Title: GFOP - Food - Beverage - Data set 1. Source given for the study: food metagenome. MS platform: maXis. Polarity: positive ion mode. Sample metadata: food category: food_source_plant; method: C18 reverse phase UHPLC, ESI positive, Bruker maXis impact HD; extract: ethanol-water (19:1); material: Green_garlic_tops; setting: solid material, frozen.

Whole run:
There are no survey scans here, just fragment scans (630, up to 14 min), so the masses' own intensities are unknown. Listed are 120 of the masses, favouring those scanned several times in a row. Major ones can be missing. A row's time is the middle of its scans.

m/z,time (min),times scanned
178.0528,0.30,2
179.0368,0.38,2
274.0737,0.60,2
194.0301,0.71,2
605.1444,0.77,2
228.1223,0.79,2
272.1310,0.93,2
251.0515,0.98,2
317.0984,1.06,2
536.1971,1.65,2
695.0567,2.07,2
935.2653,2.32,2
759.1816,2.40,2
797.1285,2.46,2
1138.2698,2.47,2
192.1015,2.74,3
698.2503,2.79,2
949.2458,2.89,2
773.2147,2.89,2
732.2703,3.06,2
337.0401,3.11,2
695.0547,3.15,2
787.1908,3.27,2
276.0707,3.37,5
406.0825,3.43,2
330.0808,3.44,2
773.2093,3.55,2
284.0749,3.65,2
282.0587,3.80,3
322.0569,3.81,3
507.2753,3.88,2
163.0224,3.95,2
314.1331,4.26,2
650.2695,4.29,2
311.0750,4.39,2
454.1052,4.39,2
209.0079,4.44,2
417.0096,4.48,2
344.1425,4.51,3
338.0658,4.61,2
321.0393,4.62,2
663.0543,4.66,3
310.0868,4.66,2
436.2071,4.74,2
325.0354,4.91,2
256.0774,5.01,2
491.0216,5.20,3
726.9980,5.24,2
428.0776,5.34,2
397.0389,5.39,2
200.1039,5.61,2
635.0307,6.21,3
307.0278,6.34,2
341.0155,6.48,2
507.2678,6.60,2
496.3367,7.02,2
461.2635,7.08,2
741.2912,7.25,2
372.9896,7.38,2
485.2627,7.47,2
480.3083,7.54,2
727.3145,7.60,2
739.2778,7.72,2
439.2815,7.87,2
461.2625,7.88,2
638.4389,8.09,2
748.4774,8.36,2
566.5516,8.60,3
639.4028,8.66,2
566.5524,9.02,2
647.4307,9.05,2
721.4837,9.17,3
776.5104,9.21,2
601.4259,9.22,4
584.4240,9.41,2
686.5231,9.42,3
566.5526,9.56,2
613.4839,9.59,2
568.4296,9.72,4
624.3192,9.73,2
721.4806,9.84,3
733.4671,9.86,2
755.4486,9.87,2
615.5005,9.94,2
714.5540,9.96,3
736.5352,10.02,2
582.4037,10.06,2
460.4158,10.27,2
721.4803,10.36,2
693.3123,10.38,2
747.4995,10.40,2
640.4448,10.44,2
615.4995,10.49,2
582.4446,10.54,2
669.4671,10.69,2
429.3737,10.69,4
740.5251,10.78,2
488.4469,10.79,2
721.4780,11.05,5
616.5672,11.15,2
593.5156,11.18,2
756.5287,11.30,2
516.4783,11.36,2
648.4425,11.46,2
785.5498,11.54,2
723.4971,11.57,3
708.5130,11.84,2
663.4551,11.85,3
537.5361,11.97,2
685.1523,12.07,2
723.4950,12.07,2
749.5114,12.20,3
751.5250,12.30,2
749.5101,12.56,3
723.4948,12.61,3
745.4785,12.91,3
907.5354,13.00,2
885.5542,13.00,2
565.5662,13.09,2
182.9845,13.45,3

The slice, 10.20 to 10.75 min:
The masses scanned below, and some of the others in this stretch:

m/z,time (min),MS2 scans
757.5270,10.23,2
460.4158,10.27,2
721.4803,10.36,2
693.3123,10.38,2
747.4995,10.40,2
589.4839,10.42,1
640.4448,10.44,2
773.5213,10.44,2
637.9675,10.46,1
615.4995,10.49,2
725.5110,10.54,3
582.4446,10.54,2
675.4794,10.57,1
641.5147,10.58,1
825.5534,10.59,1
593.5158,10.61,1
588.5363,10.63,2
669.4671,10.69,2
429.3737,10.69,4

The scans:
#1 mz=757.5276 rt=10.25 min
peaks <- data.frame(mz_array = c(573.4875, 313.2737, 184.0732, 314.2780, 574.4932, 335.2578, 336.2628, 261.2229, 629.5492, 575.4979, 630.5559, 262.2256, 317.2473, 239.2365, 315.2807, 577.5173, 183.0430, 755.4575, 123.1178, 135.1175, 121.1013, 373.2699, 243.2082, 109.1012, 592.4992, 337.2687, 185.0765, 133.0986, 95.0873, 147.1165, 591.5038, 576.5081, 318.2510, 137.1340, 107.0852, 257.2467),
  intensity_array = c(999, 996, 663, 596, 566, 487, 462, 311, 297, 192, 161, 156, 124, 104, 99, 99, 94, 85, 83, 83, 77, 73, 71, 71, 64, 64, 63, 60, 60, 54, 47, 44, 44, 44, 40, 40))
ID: Fragments with one fitting formula: 135.1175 C10H15+, 123.1178 C9H15+, 121.1013 C9H13+.

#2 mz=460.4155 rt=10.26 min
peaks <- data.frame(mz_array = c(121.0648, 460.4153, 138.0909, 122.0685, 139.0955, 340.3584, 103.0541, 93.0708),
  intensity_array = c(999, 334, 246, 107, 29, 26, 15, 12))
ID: [M+H]+ of C30H53NO2; probably N-Docosanoyltyramine, CCCCCCCCCCCCCCCCCCCCCC(=O)NCCc1ccc(O)cc1 or a near isomer. Confidence 0.83. Likely class: Phenols.
Ranked candidates for C30H53NO2 [M+H]+: N-Docosanoyltyramine, CCCCCCCCCCCCCCCCCCCCCC(=O)NCCc1ccc(O)cc1 50%; none of these 50%
Fragment ions: 121.0648 C8H9O+; 138.0909 C8H12NO+; 460.4153 C30H54NO2+ (precursor)

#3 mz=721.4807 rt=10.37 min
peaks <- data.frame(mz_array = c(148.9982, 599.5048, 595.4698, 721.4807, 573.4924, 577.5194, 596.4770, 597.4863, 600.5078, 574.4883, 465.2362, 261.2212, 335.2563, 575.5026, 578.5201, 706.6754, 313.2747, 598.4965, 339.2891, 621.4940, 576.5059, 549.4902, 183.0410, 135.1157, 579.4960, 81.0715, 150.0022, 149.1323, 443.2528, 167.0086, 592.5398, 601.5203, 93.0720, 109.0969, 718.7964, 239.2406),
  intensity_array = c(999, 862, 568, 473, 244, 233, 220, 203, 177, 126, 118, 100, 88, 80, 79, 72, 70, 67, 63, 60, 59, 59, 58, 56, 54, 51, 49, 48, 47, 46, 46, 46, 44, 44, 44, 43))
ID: Ion C39H71NaO8P+, likely [M+Na]+ of C39H71O8P; structure open. Confidence 0.86.
Fragment ions: 81.0715 C6H9+; 149.1323 C11H17+; 313.2747 C19H37O3+; 465.2362 C23H39NaO6P+; 597.4863 C37H66NaO4+ loss of C2H5O4P; 599.5048 C37H68NaO4+ loss of C2H3O4P; 601.5203 C37H70NaO4+ loss of C2HO4P; 721.4807 C39H71NaO8P+ (precursor)

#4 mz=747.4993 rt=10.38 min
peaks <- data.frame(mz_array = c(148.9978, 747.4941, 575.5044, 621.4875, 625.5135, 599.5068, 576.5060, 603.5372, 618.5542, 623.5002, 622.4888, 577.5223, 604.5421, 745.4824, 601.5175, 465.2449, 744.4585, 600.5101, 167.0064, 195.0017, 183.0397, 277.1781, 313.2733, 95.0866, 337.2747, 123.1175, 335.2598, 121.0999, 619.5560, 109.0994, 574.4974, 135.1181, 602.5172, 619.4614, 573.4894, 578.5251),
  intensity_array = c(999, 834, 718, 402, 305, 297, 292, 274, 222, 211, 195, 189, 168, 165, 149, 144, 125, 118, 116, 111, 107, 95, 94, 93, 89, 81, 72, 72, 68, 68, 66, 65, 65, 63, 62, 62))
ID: Best ion formula, uncertain: C41H73NaO8P+. Another ion of the same compound would help confirm this. Confidence 0.74.
Fragment ions: 95.0866 C7H11+; 123.1175 C9H15+; 135.1181 C10H15+; 167.0064 C2H9NaO5P+; 195.0017 C3H9NaO6P+; 313.2733 C19H37O3+; 335.2598 C21H35O3+; 337.2747 C21H37O3+; 577.5223 C37H69O4+ loss of C4H4NaO4P; 599.5068 C39H67O4+ loss of C2H6NaO4P; 623.5002 C39H68NaO4+ loss of C2H5O4P; 747.4941 C41H73NaO8P+ (precursor)

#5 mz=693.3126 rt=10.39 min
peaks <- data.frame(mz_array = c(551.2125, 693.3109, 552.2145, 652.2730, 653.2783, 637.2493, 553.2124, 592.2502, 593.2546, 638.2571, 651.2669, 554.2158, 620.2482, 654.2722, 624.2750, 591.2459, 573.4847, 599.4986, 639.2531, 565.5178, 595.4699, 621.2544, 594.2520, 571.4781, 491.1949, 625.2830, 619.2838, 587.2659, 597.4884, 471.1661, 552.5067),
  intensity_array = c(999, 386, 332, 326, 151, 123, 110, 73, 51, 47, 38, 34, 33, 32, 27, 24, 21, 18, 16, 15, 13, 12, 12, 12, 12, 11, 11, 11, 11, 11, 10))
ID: Neutral losses: C4H8 to 637.2493.

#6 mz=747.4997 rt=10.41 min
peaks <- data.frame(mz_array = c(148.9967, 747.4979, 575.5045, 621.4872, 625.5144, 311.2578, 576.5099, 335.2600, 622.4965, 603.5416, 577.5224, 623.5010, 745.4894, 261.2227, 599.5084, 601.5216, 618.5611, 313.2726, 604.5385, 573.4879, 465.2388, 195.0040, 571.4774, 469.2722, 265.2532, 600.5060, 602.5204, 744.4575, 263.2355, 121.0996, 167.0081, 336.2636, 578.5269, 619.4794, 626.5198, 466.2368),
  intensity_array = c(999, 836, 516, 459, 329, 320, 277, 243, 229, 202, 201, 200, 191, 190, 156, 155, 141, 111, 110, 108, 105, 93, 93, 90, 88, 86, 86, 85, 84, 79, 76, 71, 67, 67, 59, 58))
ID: Best ion formula, uncertain: C41H73NaO8P+. Another ion of the same compound would help confirm this. Confidence 0.57.
Fragment ions: 148.9967 C2H7NaO4P+; 261.2227 C18H29O+; 265.2532 C18H33O+; 313.2726 C19H37O3+; 335.2600 C21H35O3+; 577.5224 C37H69O4+ loss of C4H4NaO4P; 623.5010 C39H68NaO4+ loss of C2H5O4P; 625.5144 C39H70NaO4+ loss of C2H3O4P; 747.4979 C41H73NaO8P+ (precursor)

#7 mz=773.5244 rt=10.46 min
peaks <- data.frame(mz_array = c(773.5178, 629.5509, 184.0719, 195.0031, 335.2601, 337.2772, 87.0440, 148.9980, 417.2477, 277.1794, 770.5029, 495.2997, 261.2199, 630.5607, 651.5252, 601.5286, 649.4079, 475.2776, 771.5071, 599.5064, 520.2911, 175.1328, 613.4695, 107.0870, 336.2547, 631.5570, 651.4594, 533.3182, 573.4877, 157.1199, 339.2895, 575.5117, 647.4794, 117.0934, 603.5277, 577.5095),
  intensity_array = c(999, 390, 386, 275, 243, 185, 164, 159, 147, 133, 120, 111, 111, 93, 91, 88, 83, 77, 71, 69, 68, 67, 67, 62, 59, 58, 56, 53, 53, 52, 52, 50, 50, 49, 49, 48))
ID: Fragments with one fitting formula: 107.0870 C8H11+, 87.0440 C4H7O2+.

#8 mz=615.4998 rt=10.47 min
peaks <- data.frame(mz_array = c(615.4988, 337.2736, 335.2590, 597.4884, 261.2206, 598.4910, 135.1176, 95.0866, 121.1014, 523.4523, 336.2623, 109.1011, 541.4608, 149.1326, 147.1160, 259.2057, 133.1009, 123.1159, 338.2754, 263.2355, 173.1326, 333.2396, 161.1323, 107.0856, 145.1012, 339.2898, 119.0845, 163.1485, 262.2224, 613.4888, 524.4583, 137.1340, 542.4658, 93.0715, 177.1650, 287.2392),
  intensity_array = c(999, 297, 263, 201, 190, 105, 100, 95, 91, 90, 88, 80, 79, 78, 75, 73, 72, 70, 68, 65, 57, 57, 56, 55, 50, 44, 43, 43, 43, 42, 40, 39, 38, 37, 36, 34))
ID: Best ion formula, uncertain: C39H67O5+.
Fragment ions: 93.0715 C7H9+; 95.0866 C7H11+; 107.0856 C8H11+; 109.1011 C8H13+; 119.0845 C9H11+; 121.1014 C9H13+; 123.1159 C9H15+; 133.1009 C10H13+; 135.1176 C10H15+; 145.1012 C11H13+; 147.1160 C11H15+; 149.1326 C11H17+; 161.1323 C12H17+; 163.1485 C12H19+; 173.1326 C13H17+; 177.1650 C13H21+; 259.2057 C18H27O+; 261.2206 C18H29O+; 263.2355 C18H31O+; 287.2392 C20H31O+; 333.2396 C21H33O3+; 335.2590 C21H35O3+; 337.2736 C21H37O3+; 339.2898 C21H39O3+; 523.4523 C36H59O2+ loss of C3H8O3; 541.4608 C36H61O3+ loss of C3H6O2; 597.4884 C39H65O4+ loss of H2O; 615.4988 C39H67O5+ (precursor)

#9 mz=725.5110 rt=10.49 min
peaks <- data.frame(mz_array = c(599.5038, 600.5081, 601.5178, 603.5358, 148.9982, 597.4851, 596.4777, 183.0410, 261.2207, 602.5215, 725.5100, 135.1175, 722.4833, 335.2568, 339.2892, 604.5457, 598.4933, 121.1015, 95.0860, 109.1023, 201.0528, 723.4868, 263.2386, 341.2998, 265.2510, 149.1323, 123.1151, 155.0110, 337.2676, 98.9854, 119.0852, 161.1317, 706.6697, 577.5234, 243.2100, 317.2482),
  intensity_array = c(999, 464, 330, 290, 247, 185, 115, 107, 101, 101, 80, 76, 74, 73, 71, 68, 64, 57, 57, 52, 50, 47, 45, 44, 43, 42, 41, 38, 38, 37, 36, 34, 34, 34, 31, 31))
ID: Ion C41H74O8P+, likely [M+H]+ of C41H73O8P; structure open. Confidence 0.93.
Fragment ions: 95.0860 C7H11+; 109.1023 C8H13+; 121.1015 C9H13+; 123.1151 C9H15+; 135.1175 C10H15+; 148.9982 C4H6O4P+; 149.1323 C11H17+; 183.0410 C5H12O5P+; 261.2207 C18H29O+; 263.2386 C18H31O+; 265.2510 C18H33O+; 335.2568 C21H35O3+; 339.2892 C21H39O3+; 599.5038 C39H67O4+ loss of C2H7O4P; 601.5178 C39H69O4+ loss of C2H5O4P; 603.5358 C39H71O4+ loss of C2H3O4P; 725.5100 C41H74O8P+ (precursor)

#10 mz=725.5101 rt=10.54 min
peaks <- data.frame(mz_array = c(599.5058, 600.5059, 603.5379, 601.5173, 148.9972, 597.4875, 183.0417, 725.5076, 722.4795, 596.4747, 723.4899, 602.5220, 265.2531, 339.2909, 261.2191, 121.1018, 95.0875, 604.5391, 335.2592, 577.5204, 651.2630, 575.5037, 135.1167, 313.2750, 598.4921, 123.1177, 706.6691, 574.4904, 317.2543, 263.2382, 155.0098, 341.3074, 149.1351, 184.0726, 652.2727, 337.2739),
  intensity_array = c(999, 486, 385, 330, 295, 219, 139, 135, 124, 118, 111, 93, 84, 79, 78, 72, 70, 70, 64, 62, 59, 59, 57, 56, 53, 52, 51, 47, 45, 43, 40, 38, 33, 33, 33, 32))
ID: Ion C41H74O8P+, likely [M+H]+ of C41H73O8P; structure open. Confidence 0.89.
Fragment ions: 121.1018 C9H13+; 123.1177 C9H15+; 135.1167 C10H15+; 261.2191 C18H29O+; 263.2382 C18H31O+; 265.2531 C18H33O+; 313.2750 C19H37O3+; 335.2592 C21H35O3+; 339.2909 C21H39O3+; 575.5037 C37H67O4+ loss of C4H7O4P; 577.5204 C37H69O4+ loss of C4H5O4P; 599.5058 C39H67O4+ loss of C2H7O4P; 601.5173 C39H69O4+ loss of C2H5O4P; 603.5379 C39H71O4+ loss of C2H3O4P; 725.5076 C41H74O8P+ (precursor)

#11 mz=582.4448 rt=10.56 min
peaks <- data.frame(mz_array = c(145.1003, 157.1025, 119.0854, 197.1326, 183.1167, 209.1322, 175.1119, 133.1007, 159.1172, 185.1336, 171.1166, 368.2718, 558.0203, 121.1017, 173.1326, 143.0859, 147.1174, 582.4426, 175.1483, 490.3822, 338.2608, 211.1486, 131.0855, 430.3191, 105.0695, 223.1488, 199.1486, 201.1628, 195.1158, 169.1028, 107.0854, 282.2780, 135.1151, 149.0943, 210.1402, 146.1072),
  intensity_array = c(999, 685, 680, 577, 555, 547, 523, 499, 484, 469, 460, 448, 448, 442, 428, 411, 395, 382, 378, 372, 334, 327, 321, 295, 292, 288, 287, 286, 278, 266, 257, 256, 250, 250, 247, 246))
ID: Fragments with one fitting formula: 121.1017 C9H13+. Tentative formulas, best first: C37H60NO4+, score 0.09.

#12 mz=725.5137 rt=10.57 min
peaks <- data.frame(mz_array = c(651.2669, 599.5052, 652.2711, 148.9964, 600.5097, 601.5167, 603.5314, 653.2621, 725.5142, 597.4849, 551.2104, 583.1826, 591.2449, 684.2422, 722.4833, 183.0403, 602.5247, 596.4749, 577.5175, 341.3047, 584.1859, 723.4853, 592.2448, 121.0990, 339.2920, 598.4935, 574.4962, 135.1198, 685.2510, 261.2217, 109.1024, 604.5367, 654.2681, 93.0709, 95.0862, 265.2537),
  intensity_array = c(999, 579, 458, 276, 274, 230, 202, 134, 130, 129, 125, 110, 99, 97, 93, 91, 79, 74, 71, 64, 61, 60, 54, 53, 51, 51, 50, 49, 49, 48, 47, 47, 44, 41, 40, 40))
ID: Composition C41H74O8P+; not identified further. A better scan would help confirm this. Much of the strong signal is not assigned to this ion.

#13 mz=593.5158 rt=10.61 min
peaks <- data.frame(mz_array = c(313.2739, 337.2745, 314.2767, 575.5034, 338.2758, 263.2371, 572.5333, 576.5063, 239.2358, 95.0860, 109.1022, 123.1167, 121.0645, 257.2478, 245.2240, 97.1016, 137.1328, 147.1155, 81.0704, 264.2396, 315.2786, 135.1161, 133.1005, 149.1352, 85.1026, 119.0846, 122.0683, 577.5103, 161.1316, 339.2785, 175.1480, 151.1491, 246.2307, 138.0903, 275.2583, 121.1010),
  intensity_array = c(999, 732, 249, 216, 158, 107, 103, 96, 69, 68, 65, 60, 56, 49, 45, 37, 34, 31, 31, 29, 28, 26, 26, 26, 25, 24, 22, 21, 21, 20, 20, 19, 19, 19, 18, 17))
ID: Best ion formula, uncertain: C37H69O5+.
Fragment ions: 95.0860 C7H11+; 109.1022 C8H13+; 121.0645 C8H9O+; 123.1167 C9H15+; 239.2358 C16H31O+; 245.2240 C18H29+; 257.2478 C16H33O2+; 263.2371 C18H31O+; 313.2739 C19H37O3+; 337.2745 C21H37O3+; 575.5034 C37H67O4+ loss of H2O

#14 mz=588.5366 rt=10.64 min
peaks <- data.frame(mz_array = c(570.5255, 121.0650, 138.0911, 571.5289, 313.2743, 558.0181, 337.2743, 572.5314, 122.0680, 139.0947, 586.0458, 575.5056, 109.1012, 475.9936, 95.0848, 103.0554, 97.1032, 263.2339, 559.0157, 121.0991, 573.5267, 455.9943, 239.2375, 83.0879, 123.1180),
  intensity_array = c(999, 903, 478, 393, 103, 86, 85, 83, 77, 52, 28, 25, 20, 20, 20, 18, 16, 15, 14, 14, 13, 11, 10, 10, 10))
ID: Ion C38H70NO3+, likely [M+H]+ of C38H69NO3; structure open. Confidence 0.98. Likely class: Phenols.
Fragment ions: 121.0650 C8H9O+; 138.0911 C8H12NO+; 313.2743 C19H37O3+; 337.2743 C21H37O3+; 570.5255 C38H68NO2+ loss of H2O

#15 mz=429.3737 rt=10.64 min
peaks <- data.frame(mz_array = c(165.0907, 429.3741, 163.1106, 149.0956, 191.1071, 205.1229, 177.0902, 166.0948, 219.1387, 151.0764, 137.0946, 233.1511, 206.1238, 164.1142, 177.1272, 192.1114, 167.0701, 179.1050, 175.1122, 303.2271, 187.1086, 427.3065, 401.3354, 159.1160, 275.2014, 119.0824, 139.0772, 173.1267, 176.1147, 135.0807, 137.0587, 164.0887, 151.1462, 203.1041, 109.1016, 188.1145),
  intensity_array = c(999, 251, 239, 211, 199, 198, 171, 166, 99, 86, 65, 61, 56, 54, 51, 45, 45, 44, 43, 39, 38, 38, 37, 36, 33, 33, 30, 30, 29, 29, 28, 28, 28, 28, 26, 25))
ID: Composition C29H49O2+; not identified further. Confidence 0.99. Likely class: Prenol lipids.
Ranked candidates: Cc1c(C)c2c(c(C)c1O)C=CC(C)(CCCC(C)CCCC(C)CCCC(C)C)O2 as [M+H]+ 12%; Tocopherylquinone, CC1=C(C)C(=O)C(CCC(C)(O)CCCC(C)CCCC(C)CCCC(C)C)=C(C)C1=O as [M+H-H2O]+ 9%; Cc1c(C)c2c(c(C)c1O)CCC(C)(CCCC(C)CCCC(C)CCCC(C)(C)O)O2 as [M+H-H2O]+ 4%; 13-hydroxy-alpha-tocopherol, Cc1c(C)c2c(c(C)c1O)CCC(C)(CCCC(C)CCCC(C)CCCC(C)CO)O2 as [M+H-H2O]+ 3%; none of these 72%
Fragment ions: 137.0946 C9H13O+; 149.0956 C10H13O+; 151.0764 C9H11O2+; 163.1106 C11H15O+; 165.0907 C10H13O2+; 175.1122 C12H15O+; 177.0902 C11H13O2+; 177.1272 C12H17O+; 179.1050 C11H15O2+; 191.1071 C12H15O2+; 205.1229 C13H17O2+; 219.1387 C14H19O2+; 233.1511 C15H21O2+ loss of C14H28; 429.3741 C29H49O2+ (precursor)

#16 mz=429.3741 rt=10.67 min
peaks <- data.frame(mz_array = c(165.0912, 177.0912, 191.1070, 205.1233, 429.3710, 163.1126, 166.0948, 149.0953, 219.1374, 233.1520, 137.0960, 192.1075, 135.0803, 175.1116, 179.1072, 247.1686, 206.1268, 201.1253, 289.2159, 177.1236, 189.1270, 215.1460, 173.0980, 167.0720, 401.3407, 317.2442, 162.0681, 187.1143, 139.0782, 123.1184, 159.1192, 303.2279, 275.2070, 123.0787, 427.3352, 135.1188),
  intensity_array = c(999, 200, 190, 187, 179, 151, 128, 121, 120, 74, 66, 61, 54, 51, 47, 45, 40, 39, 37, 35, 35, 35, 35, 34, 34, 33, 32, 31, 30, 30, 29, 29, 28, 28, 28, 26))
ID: Composition C29H49O2+; not identified further. Confidence 0.99. Likely class: Prenol lipids.
Ranked candidates: Cc1c(C)c2c(c(C)c1O)C=CC(C)(CCCC(C)CCCC(C)CCCC(C)C)O2 as [M+H]+ 12%; Tocopherylquinone, CC1=C(C)C(=O)C(CCC(C)(O)CCCC(C)CCCC(C)CCCC(C)C)=C(C)C1=O as [M+H-H2O]+ 9%; Cc1c(C)c2c(c(C)c1O)CCC(C)(CCCC(C)CCCC(C)CCCC(C)(C)O)O2 as [M+H-H2O]+ 4%; 13-hydroxy-alpha-tocopherol, Cc1c(C)c2c(c(C)c1O)CCC(C)(CCCC(C)CCCC(C)CCCC(C)CO)O2 as [M+H-H2O]+ 3%; none of these 72%
Fragment ions: 135.0803 C9H11O+; 137.0960 C9H13O+; 149.0953 C10H13O+; 163.1126 C11H15O+; 165.0912 C10H13O2+; 175.1116 C12H15O+; 177.0912 C11H13O2+; 179.1072 C11H15O2+; 191.1070 C12H15O2+; 205.1233 C13H17O2+; 219.1374 C14H19O2+; 233.1520 C15H21O2+ loss of C14H28; 247.1686 C16H23O2+ loss of C13H26; 429.3710 C29H49O2+ (precursor)

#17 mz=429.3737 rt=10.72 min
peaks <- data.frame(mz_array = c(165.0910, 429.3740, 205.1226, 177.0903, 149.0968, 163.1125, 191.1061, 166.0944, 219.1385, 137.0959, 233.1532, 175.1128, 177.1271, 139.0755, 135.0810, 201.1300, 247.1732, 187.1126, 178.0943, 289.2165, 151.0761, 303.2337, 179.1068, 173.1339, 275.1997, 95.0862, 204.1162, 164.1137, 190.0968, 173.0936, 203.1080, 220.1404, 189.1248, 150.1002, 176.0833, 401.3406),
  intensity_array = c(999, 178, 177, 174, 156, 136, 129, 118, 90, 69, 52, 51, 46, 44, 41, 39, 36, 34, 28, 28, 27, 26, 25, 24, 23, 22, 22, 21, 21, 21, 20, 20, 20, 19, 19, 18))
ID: Composition C29H49O2+; not identified further. Confidence 0.99. Likely class: Prenol lipids.
Ranked candidates: Cc1c(C)c2c(c(C)c1O)C=CC(C)(CCCC(C)CCCC(C)CCCC(C)C)O2 as [M+H]+ 12%; Tocopherylquinone, CC1=C(C)C(=O)C(CCC(C)(O)CCCC(C)CCCC(C)CCCC(C)C)=C(C)C1=O as [M+H-H2O]+ 9%; Cc1c(C)c2c(c(C)c1O)CCC(C)(CCCC(C)CCCC(C)CCCC(C)(C)O)O2 as [M+H-H2O]+ 4%; 13-hydroxy-alpha-tocopherol, Cc1c(C)c2c(c(C)c1O)CCC(C)(CCCC(C)CCCC(C)CCCC(C)CO)O2 as [M+H-H2O]+ 3%; none of these 72%
Fragment ions: 135.0810 C9H11O+; 137.0959 C9H13O+; 139.0755 C8H11O2+; 149.0968 C10H13O+; 163.1125 C11H15O+; 165.0910 C10H13O2+; 175.1128 C12H15O+; 177.0903 C11H13O2+; 177.1271 C12H17O+; 191.1061 C12H15O2+; 205.1226 C13H17O2+; 219.1385 C14H19O2+; 233.1532 C15H21O2+ loss of C14H28; 429.3740 C29H49O2+ (precursor)

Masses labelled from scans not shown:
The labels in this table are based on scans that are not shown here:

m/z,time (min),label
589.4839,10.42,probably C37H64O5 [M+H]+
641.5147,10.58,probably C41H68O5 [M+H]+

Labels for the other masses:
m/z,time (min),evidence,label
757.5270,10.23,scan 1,no label
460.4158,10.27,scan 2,"likely N-Docosanoyltyramine or an isomer, C30H53NO2 [M+H]+"
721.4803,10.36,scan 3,probably C39H71O8P [M+Na]+
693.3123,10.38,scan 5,no label
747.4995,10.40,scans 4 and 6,tentatively C41H73NaO8P+
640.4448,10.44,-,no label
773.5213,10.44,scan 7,no label
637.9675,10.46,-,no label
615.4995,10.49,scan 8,tentatively C39H67O5+
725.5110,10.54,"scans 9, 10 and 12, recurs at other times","probably C41H73O8P [M+H]+ (perhaps background, or a peak's tail)"
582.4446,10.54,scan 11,no label
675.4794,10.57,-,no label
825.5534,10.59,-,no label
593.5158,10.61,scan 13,tentatively C37H69O5+
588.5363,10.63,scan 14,probably C38H69NO3 [M+H]+
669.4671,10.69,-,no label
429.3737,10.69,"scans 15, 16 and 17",C29H49O2+